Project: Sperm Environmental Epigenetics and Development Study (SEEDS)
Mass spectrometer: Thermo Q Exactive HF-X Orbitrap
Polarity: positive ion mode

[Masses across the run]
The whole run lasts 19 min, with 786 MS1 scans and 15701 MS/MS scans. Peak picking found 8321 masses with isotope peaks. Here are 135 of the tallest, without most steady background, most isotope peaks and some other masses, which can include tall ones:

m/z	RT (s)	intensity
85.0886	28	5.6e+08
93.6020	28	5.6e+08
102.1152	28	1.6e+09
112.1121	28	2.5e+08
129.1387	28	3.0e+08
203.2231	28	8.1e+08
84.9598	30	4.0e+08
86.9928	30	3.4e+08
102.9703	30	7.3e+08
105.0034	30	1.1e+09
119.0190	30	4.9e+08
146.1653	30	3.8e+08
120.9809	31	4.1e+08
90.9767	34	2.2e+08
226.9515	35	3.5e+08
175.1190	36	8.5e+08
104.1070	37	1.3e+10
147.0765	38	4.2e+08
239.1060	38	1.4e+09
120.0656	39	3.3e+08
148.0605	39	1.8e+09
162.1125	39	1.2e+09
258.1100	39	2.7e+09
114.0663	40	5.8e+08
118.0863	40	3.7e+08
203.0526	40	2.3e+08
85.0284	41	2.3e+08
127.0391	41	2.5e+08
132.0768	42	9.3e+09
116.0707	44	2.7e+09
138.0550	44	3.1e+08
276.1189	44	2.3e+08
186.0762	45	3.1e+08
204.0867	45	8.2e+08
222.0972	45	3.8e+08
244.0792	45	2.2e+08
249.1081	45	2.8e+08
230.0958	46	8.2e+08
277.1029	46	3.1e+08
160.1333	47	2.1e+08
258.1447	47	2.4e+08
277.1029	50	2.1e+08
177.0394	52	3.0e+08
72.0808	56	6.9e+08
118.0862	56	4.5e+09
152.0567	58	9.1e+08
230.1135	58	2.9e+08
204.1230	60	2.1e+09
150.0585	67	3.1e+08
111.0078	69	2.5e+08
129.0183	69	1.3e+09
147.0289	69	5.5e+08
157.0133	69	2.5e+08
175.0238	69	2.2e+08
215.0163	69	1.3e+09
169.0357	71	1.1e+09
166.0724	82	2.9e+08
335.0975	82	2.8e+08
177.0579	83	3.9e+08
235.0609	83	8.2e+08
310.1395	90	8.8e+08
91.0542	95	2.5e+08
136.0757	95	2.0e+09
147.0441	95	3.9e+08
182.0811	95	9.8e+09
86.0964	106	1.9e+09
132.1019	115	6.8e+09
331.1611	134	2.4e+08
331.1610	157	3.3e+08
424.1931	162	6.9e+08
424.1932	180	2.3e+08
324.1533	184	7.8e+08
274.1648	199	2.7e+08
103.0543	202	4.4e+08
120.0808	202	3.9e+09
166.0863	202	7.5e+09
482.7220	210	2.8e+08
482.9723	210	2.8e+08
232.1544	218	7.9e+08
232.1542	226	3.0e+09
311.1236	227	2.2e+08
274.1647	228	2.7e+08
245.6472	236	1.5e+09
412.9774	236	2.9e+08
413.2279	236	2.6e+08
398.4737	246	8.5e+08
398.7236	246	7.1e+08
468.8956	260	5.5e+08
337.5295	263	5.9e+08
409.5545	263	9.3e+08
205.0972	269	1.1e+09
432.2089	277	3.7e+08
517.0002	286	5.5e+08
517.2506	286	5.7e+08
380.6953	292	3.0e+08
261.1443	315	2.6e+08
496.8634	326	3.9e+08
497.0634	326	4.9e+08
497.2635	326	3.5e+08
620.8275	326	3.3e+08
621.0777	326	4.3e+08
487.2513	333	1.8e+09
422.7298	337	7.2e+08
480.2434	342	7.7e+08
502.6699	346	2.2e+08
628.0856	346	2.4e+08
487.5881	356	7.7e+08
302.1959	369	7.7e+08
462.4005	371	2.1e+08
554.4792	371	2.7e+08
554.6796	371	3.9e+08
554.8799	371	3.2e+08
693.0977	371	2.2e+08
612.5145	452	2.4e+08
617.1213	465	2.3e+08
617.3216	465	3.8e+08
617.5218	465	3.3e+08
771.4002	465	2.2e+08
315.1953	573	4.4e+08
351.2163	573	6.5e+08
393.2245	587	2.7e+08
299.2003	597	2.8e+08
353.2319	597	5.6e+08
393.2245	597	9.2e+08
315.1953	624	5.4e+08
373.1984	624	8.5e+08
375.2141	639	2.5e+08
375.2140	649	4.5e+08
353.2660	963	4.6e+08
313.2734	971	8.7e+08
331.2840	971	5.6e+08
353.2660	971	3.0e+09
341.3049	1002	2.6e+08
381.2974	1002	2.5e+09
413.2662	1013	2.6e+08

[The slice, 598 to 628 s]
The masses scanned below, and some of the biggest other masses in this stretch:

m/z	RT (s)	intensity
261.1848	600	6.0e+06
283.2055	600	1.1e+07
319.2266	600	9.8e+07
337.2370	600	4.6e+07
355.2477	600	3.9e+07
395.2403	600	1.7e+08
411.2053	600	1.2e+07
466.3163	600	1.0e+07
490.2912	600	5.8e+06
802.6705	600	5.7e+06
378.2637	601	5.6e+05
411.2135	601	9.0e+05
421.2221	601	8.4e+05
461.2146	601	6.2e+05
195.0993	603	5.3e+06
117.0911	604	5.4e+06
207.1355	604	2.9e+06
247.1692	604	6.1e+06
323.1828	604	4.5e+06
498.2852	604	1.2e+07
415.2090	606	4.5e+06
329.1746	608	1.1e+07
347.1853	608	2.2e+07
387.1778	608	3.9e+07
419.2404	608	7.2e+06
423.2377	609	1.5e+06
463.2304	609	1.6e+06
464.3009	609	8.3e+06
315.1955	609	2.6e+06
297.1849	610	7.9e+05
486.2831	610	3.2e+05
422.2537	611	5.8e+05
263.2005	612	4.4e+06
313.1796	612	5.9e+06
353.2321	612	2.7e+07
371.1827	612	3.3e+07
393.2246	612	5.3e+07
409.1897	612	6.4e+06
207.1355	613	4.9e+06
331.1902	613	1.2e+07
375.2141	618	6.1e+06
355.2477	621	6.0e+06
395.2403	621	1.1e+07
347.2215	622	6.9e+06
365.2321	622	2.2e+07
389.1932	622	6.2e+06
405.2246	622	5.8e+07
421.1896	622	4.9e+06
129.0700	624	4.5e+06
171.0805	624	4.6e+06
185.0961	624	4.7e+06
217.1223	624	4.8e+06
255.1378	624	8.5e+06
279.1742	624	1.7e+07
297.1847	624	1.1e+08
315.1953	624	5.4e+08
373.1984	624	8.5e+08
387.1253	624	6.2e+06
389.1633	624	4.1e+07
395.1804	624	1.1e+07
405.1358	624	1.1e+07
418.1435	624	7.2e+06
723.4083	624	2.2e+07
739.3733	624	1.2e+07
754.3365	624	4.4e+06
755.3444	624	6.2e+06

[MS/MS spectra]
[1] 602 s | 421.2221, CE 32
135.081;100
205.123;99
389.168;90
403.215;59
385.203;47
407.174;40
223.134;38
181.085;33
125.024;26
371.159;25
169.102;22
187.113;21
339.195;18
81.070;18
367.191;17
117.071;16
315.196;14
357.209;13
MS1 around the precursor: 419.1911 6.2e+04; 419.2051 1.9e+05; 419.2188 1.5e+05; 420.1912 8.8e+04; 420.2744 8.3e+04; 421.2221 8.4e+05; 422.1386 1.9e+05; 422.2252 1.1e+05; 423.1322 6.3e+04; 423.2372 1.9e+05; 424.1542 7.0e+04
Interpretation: Best ion formula, uncertain: C23H33O7+. A better scan would help confirm this.

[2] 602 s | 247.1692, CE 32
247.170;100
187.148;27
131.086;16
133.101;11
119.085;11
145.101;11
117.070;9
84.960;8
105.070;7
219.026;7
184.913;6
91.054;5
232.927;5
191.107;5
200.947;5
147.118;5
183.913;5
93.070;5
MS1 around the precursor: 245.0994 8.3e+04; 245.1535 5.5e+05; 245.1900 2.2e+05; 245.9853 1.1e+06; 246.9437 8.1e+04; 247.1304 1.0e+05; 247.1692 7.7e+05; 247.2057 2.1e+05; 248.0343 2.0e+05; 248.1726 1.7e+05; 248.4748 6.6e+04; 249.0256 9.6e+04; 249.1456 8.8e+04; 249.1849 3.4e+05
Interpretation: Ion formula C16H23O2+; adduct and structure open.
Assigned peaks: 91.054 = C7H7+; 93.070 = C7H9+; 105.070 = C8H9+; 117.070 = C9H9+; 119.085 = C9H11+; 131.086 = C10H11+; 133.101 = C10H13+; 145.101 = C11H13+; 147.118 = C11H15+; 187.148 = C14H19+ (C2H4O2 lost); 191.107 = C12H15O2+ (C4H8 lost); 247.170 = C16H23O2+ (precursor)

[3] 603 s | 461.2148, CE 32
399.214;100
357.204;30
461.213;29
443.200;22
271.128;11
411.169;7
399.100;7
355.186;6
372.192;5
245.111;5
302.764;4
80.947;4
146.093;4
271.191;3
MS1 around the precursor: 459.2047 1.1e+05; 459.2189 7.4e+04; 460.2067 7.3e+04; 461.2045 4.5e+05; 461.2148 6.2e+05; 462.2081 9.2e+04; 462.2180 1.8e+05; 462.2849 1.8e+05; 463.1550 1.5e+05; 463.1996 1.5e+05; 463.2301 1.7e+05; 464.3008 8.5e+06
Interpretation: Best ion formula, uncertain: C23H34NaO8+. This ion alone may not settle the call.
Assigned peaks: 357.204 = C20H30NaO4+; 399.214 = C22H32NaO5+ (CH2O3 lost); 461.213 = C23H34NaO8+ (precursor)

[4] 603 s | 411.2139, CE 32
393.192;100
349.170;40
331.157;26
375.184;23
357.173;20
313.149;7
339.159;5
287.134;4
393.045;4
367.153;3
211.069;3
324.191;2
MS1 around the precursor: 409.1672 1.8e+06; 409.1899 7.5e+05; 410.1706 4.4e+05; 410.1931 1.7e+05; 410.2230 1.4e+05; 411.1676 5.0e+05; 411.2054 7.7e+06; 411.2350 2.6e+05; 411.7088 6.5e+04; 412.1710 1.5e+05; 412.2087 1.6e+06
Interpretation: Best ion formula, uncertain: C23H32NaO5+. This ion alone may not settle the call. Some main peaks are unassigned, so the spectrum may be mixed. The spectrum may be mixed.

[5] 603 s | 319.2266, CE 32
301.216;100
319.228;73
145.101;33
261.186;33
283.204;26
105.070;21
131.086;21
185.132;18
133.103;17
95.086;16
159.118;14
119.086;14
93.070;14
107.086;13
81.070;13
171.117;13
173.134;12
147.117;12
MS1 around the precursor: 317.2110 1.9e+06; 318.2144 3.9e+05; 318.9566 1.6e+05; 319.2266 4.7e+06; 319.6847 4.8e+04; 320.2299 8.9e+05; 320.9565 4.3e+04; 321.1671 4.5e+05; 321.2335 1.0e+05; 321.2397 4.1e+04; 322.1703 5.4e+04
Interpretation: Ion formula C20H31O3+; adduct and structure open.
Assigned peaks: 81.070 = C6H9+; 93.070 = C7H9+; 95.086 = C7H11+; 105.070 = C8H9+; 107.086 = C8H11+; 119.086 = C9H11+; 131.086 = C10H11+; 145.101 = C11H13+; 147.117 = C11H15+; 171.117 = C13H15+; 185.132 = C14H17+; 301.216 = C20H29O2+ (H2O lost); 319.228 = C20H31O3+ (precursor)

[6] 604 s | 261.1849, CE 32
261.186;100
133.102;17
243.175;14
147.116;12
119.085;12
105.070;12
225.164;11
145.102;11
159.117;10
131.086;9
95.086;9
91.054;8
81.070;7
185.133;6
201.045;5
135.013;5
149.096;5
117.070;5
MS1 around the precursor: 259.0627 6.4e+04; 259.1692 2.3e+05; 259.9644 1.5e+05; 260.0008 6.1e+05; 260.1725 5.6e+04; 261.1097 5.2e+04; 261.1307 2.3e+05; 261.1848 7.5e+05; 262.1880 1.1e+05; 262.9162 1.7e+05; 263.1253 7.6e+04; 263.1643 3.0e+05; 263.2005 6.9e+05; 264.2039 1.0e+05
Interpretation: Ion formula C17H25O2+; adduct and structure open.
Assigned peaks: 81.070 = C6H9+; 91.054 = C7H7+; 95.086 = C7H11+; 105.070 = C8H9+; 117.070 = C9H9+; 119.085 = C9H11+; 131.086 = C10H11+; 133.102 = C10H13+; 145.102 = C11H13+; 147.116 = C11H15+; 149.096 = C10H13O+; 159.117 = C12H15+; 185.133 = C14H17+ (C3H8O2 lost); 225.164 = C17H21+ (2 H2O lost); 243.175 = C17H23O+ (H2O lost); 261.186 = C17H25O2+ (precursor)

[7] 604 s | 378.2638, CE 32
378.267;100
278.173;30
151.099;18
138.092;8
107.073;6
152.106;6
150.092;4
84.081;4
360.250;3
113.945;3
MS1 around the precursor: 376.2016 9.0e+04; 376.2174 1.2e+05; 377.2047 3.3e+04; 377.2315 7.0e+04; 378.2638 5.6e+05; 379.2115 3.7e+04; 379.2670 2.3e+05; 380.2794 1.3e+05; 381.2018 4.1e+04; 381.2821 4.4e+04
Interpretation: Fragments with one fitting formula: 138.092 C8H12NO+, 84.081 C5H10N+. No formula scored well. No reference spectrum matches.

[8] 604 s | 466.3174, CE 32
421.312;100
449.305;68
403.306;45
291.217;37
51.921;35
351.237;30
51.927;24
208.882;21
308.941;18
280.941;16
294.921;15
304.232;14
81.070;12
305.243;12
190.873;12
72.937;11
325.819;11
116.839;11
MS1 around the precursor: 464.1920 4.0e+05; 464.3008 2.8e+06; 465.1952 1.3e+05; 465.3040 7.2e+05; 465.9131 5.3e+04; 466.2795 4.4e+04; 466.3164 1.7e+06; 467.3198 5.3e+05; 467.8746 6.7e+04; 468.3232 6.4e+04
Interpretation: Best ion formula, uncertain: C26H44NO6+. A better scan would help confirm this. Some main peaks are unassigned, so the spectrum may be mixed.

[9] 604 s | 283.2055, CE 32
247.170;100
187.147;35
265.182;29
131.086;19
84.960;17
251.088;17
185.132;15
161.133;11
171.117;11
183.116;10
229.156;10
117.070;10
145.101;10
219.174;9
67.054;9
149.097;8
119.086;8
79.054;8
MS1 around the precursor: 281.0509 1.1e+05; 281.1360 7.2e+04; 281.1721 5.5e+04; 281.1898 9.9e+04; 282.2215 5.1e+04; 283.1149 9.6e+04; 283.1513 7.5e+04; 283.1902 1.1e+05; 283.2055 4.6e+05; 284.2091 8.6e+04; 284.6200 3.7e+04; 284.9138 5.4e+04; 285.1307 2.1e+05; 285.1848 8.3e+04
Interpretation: Ion formula C20H27O+; adduct and structure open. Possibly formed in the source.

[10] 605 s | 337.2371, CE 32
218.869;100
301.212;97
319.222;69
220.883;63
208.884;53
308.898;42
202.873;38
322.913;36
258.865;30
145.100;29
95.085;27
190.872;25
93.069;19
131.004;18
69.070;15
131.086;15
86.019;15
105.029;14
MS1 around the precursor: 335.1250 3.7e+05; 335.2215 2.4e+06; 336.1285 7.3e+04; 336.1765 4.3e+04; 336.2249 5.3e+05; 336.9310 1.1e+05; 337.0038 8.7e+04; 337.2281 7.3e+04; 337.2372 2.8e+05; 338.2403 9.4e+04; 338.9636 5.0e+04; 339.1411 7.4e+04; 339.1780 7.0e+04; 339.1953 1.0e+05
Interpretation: Ion formula C20H33O4+; adduct and structure open. A better scan would help confirm this. Some main peaks are unassigned, so the spectrum may be mixed.

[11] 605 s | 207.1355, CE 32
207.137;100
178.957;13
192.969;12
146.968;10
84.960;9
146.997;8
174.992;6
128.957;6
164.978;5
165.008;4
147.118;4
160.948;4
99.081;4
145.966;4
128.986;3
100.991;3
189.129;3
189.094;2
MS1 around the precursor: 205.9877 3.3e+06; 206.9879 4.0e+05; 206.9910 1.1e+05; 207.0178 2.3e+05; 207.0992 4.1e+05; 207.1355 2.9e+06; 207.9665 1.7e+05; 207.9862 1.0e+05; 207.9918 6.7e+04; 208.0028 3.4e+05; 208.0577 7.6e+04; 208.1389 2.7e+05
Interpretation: Best ion formula, uncertain: C11H20NaO2+. This ion alone may not settle the call.

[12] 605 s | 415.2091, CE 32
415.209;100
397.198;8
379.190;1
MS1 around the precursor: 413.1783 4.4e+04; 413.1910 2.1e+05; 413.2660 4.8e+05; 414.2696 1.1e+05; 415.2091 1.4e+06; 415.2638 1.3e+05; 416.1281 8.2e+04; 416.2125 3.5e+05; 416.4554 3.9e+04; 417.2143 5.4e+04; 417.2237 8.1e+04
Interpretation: Best ion formula, uncertain: C22H32NaO6+. Possibly formed in the source.
Assigned peaks: 397.198 = C22H30NaO5+ (H2O lost); 415.209 = C22H32NaO6+ (precursor)

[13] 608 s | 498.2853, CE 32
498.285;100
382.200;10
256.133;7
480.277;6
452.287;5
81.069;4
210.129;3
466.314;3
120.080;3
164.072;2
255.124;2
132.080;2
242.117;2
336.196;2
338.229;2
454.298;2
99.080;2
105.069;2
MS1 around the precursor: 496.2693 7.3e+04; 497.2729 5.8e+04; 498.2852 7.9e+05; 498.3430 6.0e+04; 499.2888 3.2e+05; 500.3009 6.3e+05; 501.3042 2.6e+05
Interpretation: Ion formula C29H40NO6+; adduct and structure open.

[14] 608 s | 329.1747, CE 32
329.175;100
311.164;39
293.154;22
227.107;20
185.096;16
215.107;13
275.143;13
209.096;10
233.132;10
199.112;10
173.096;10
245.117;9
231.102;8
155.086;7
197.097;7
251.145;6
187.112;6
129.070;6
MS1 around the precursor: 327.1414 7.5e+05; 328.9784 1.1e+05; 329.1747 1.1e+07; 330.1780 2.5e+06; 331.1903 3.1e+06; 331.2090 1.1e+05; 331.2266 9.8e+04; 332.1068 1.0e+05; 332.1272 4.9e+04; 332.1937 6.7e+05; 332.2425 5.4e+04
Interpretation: Ion formula C20H25O4+; adduct and structure open.
Assigned peaks: 129.070 = C10H9+; 155.086 = C12H11+; 173.096 = C12H13O+; 185.096 = C13H13O+; 187.112 = C13H15O+; 197.097 = C14H13O+; 199.112 = C14H15O+; 209.096 = C15H13O+; 215.107 = C14H15O2+; 227.107 = C15H15O2+; 231.102 = C14H15O3+ (C6H10O lost); 245.117 = C15H17O3+ (C5H8O lost); 275.143 = C20H19O+ (3 H2O lost); 293.154 = C20H21O2+ (2 H2O lost); 311.164 = C20H23O3+ (H2O lost); 329.175 = C20H25O4+ (precursor)

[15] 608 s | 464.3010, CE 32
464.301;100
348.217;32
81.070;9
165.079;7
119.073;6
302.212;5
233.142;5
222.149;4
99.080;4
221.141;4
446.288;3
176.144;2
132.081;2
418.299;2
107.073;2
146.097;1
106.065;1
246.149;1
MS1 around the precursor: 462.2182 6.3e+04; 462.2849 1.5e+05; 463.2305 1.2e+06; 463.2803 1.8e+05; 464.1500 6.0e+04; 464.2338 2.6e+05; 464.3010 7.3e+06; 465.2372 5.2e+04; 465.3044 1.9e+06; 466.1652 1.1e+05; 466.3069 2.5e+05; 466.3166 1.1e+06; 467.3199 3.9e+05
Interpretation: Ion formula C26H42NO6+; adduct and structure open.
Assigned peaks: 81.070 = C6H9+; 99.080 = C6H11O+; 106.065 = C7H8N+; 119.073 = C8H9N+•; 132.081 = C9H10N+; 146.097 = C10H12N+; 165.079 = C9H11NO2+•; 176.144 = C12H18N+; 221.141 = C13H19NO2+•; 222.149 = C13H20NO2+; 233.142 = C14H19NO2+•; 302.212 = C19H28NO2+; 348.217 = C20H30NO4+; 464.301 = C26H42NO6+ (precursor)

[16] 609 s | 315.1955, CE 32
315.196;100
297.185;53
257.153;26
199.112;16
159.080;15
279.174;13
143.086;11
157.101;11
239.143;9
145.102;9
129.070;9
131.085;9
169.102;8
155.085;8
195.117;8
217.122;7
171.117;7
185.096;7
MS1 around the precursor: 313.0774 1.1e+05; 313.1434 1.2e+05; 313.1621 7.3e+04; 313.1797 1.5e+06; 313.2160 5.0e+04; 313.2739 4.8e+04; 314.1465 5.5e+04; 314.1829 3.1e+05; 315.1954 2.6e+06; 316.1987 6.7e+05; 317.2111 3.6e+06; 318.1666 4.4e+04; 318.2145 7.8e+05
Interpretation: Ion formula C20H27O3+; adduct and structure open.
Assigned peaks: 129.070 = C10H9+; 131.085 = C10H11+; 143.086 = C11H11+; 145.102 = C11H13+; 155.085 = C12H11+; 157.101 = C12H13+; 159.080 = C11H11O+; 169.102 = C13H13+; 171.117 = C13H15+; 185.096 = C13H13O+; 195.117 = C15H15+; 199.112 = C14H15O+; 217.122 = C14H17O2+ (C6H10O lost); 239.143 = C17H19O+ (C3H8O2 lost); 257.153 = C17H21O2+ (C3H6O lost); 279.174 = C20H23O+ (2 H2O lost); 297.185 = C20H25O2+ (H2O lost); 315.196 = C20H27O3+ (precursor)

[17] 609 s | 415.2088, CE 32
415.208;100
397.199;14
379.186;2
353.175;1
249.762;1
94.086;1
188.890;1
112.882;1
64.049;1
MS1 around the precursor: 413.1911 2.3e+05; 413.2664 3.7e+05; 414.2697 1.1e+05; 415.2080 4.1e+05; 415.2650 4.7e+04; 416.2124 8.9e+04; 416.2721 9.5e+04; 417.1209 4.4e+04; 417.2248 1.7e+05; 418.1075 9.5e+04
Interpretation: Best ion formula, uncertain: C22H32NaO6+. A better scan would help confirm this.
Assigned peaks: 397.199 = C22H30NaO5+ (H2O lost); 415.208 = C22H32NaO6+ (precursor)

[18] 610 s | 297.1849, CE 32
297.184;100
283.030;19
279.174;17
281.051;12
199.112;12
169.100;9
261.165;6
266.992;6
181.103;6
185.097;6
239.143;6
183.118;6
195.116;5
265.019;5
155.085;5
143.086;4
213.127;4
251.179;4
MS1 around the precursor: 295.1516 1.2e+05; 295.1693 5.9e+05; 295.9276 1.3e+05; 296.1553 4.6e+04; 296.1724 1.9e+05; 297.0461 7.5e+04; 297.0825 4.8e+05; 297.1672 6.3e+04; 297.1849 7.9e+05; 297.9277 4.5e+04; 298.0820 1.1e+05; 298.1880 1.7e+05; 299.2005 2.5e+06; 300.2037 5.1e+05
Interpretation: Best ion formula, uncertain: C20H25O2+.
Assigned peaks: 143.086 = C11H11+; 155.085 = C12H11+; 183.118 = C14H15+; 185.097 = C13H13O+; 195.116 = C15H15+; 199.112 = C14H15O+ (C6H10O lost); 213.127 = C15H17O+ (C5H8O lost); 239.143 = C17H19O+ (C3H6O lost); 251.179 = C19H23+ (CH2O2 lost); 279.174 = C20H23O+ (H2O lost); 297.184 = C20H25O2+ (precursor)

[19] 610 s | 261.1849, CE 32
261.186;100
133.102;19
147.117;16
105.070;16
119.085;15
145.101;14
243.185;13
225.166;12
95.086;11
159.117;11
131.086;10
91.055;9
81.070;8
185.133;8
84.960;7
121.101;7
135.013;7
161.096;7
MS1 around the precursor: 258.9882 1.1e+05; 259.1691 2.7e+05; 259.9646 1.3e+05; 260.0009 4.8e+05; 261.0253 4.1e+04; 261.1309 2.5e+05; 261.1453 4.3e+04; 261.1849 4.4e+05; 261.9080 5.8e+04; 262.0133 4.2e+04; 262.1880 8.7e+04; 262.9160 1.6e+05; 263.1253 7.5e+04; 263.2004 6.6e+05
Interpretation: Fragments with one fitting formula: 159.117 C12H15+, 147.117 C11H15+, 145.101 C11H13+, 133.102 C10H13+, 131.086 C10H11+, 121.101 C9H13+, 119.085 C9H11+, 105.070 C8H9+, 95.086 C7H11+, 91.055 C7H7+, 81.070 C6H9+. No formula scored well. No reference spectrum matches.

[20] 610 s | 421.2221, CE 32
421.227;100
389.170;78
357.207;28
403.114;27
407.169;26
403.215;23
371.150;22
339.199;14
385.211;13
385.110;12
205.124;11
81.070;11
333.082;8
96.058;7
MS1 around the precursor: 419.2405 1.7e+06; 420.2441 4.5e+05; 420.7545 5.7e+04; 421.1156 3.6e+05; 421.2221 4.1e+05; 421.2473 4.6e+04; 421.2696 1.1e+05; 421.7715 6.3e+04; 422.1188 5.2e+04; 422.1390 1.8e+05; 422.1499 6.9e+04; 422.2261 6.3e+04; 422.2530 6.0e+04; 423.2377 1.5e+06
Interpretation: Losses from the precursor: CH2O2 + H2O to 357.207. Fragments with one fitting formula: 81.070 C6H9+. No formula scored well. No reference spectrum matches. The spectrum may be mixed.

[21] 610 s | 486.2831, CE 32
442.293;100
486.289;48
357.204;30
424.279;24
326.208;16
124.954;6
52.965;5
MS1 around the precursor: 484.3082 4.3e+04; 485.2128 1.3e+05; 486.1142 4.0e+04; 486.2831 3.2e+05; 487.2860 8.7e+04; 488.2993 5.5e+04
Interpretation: Ion C26H41NNaO6+, likely [M+Na]+ of C26H41NO6; structure open.
Assigned peaks: 326.208 = C19H29NNaO2+; 357.204 = C20H30NaO4+; 442.293 = C25H41NNaO4+ (CO2 lost)

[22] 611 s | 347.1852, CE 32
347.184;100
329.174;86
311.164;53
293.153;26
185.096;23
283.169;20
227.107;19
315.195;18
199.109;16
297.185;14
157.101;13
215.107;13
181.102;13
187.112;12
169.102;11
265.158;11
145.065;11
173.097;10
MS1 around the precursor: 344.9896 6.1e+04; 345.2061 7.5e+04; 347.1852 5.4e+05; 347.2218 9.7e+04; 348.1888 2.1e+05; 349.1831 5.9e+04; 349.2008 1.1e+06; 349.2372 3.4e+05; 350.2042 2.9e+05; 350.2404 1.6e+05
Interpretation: Ion formula C20H27O5+; adduct and structure open.
Assigned peaks: 145.065 = C10H9O+; 157.101 = C12H13+; 169.102 = C13H13+; 173.097 = C12H13O+; 181.102 = C14H13+; 185.096 = C13H13O+; 187.112 = C13H15O+; 215.107 = C14H15O2+; 227.107 = C15H15O2+; 265.158 = C19H21O+; 283.169 = C19H23O2+ (CH2O2 + H2O lost); 293.153 = C20H21O2+ (3 H2O lost); 311.164 = C20H23O3+ (2 H2O lost); 329.174 = C20H25O4+ (H2O lost); 347.184 = C20H27O5+ (precursor)

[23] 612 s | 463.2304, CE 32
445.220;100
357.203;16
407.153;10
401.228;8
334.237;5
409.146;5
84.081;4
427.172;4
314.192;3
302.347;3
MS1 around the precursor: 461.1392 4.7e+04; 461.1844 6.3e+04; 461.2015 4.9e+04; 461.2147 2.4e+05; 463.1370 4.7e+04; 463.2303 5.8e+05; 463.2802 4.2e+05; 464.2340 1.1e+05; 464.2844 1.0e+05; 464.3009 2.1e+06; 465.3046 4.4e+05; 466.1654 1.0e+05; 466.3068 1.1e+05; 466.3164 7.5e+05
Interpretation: Ion C23H36NaO8+, likely [M+Na]+ of C23H36O8; structure open. A better scan would help confirm this.
Assigned peaks: 357.203 = C20H30NaO4+; 445.220 = C23H34NaO7+ (H2O lost)

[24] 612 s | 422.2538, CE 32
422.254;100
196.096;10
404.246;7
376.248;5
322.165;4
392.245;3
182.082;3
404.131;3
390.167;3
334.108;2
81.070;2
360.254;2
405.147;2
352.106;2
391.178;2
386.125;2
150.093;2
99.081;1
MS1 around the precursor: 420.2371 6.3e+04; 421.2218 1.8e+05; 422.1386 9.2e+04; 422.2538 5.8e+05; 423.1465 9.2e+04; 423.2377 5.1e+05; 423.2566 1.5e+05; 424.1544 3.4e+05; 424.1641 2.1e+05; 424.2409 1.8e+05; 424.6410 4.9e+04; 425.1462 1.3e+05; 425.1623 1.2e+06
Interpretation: Best ion formula, uncertain: C23H36NO6+.

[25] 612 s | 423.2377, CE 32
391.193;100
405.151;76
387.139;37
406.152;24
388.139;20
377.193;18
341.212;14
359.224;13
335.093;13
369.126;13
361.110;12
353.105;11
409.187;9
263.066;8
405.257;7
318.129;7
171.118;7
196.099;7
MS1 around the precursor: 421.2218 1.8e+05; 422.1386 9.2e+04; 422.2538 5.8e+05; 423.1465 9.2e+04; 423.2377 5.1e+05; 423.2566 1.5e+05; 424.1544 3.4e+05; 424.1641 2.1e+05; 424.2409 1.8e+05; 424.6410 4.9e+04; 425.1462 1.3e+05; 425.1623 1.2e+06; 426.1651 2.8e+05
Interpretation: Best ion formula, uncertain: C23H35O7+. A better scan would help confirm this. Some main peaks are unassigned, so the spectrum may be mixed.

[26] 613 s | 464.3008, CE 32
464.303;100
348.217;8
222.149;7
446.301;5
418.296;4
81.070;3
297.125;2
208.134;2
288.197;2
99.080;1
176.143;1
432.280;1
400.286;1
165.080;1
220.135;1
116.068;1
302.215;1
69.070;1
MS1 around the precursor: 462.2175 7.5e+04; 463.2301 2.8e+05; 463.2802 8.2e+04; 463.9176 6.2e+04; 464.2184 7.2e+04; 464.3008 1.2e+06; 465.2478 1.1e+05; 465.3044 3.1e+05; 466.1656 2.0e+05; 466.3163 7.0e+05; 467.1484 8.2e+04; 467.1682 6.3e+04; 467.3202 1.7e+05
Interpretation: Ion C26H42NO6+, likely [M+H]+ of C26H41NO6; structure open.
Assigned peaks: 69.070 = C5H9+; 81.070 = C6H9+; 99.080 = C6H11O+; 176.143 = C12H18N+; 208.134 = C12H18NO2+; 222.149 = C13H20NO2+; 288.197 = C18H26NO2+; 348.217 = C20H30NO4+; 400.286 = C25H38NO3+ (CH2O2 + H2O lost); 418.296 = C25H40NO4+ (CH2O2 lost); 464.303 = C26H42NO6+ (precursor)

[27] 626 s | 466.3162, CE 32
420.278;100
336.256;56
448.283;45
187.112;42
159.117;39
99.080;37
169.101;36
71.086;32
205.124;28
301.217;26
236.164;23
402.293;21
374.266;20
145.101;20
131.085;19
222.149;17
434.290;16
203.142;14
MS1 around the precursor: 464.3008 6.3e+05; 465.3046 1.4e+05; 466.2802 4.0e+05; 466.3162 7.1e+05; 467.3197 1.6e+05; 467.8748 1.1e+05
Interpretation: Ion formula C26H44NO6+; adduct and structure open. A better scan would help confirm this.
Assigned peaks: 71.086 = C5H11+; 99.080 = C6H11O+; 131.085 = C10H11+; 145.101 = C11H13+; 159.117 = C12H15+; 169.101 = C13H13+; 187.112 = C13H15O+; 222.149 = C13H20NO2+; 236.164 = C14H22NO2+; 301.217 = C20H29O2+; 434.290 = C25H40NO5+ (CH4O lost); 448.283 = C26H40O6+•

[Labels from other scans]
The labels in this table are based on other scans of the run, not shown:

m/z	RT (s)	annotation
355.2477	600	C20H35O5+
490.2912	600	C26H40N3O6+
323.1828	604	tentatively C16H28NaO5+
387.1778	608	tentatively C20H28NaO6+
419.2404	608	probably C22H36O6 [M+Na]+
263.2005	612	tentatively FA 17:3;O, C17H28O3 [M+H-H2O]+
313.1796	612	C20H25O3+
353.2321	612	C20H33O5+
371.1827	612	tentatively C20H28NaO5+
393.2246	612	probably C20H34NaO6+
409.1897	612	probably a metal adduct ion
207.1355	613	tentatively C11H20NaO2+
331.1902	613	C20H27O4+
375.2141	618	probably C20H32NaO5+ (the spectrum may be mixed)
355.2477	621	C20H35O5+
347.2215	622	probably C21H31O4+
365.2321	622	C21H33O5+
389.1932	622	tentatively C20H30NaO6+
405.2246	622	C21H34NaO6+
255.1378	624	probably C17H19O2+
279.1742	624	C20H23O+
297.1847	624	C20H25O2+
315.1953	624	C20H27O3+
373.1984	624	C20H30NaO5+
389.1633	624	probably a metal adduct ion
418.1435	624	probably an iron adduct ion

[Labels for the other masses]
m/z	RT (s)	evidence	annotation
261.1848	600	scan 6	C17H25O2+
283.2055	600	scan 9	probably C20H27O+
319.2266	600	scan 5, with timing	probably [M+H-2H2O]+ of the molecule that gives 355.2477 (C20H34O5)
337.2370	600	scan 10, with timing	probably [M+H-H2O]+ of the molecule that gives 355.2477 (C20H34O5)
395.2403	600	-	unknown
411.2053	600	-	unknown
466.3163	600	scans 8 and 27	tentatively C26H44NO6+ (the spectrum may be mixed)
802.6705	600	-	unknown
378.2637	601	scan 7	unknown
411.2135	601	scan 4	tentatively C23H32NaO5+ (the spectrum may be mixed)
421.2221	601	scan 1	tentatively C23H33O7+
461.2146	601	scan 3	tentatively C23H34NaO8+
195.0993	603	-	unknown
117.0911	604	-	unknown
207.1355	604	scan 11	tentatively C11H20NaO2+
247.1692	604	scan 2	C16H23O2+
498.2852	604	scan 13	probably C29H40NO6+
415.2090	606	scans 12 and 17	tentatively C22H32NaO6+
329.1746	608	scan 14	C20H25O4+
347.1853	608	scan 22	C20H27O5+
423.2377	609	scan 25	tentatively C23H35O7+ (the spectrum may be mixed)
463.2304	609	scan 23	probably C23H36O8 [M+Na]+
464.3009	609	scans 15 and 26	probably C26H41NO6 [M+H]+
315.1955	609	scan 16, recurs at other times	C20H27O3+ (perhaps background, or a peak's tail)
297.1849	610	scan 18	tentatively C20H25O2+
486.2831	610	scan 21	probably C26H41NO6 [M+Na]+
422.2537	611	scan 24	tentatively C23H36NO6+
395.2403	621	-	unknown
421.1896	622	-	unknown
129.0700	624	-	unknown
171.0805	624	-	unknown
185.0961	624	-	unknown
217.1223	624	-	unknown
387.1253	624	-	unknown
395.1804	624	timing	probably [M+2Na-H]+ of the molecule that gives 373.1984 (C20H30O5)
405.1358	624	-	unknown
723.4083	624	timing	probably [2M+Na]+ of the molecule that gives 373.1984 (C20H30O5)
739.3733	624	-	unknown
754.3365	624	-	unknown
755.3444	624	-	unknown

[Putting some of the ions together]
- At 600 s, 3 masses probably come from one molecule, C20H34O5: 355.2477 [M+H]+, 337.2370 [M+H-H2O]+ and 319.2266 [M+H-2H2O]+.
- At 624 s, 3 masses probably come from one molecule, C20H30O5: 373.1984 [M+Na]+, 395.1804 [M+2Na-H]+ and 723.4083 [2M+Na]+.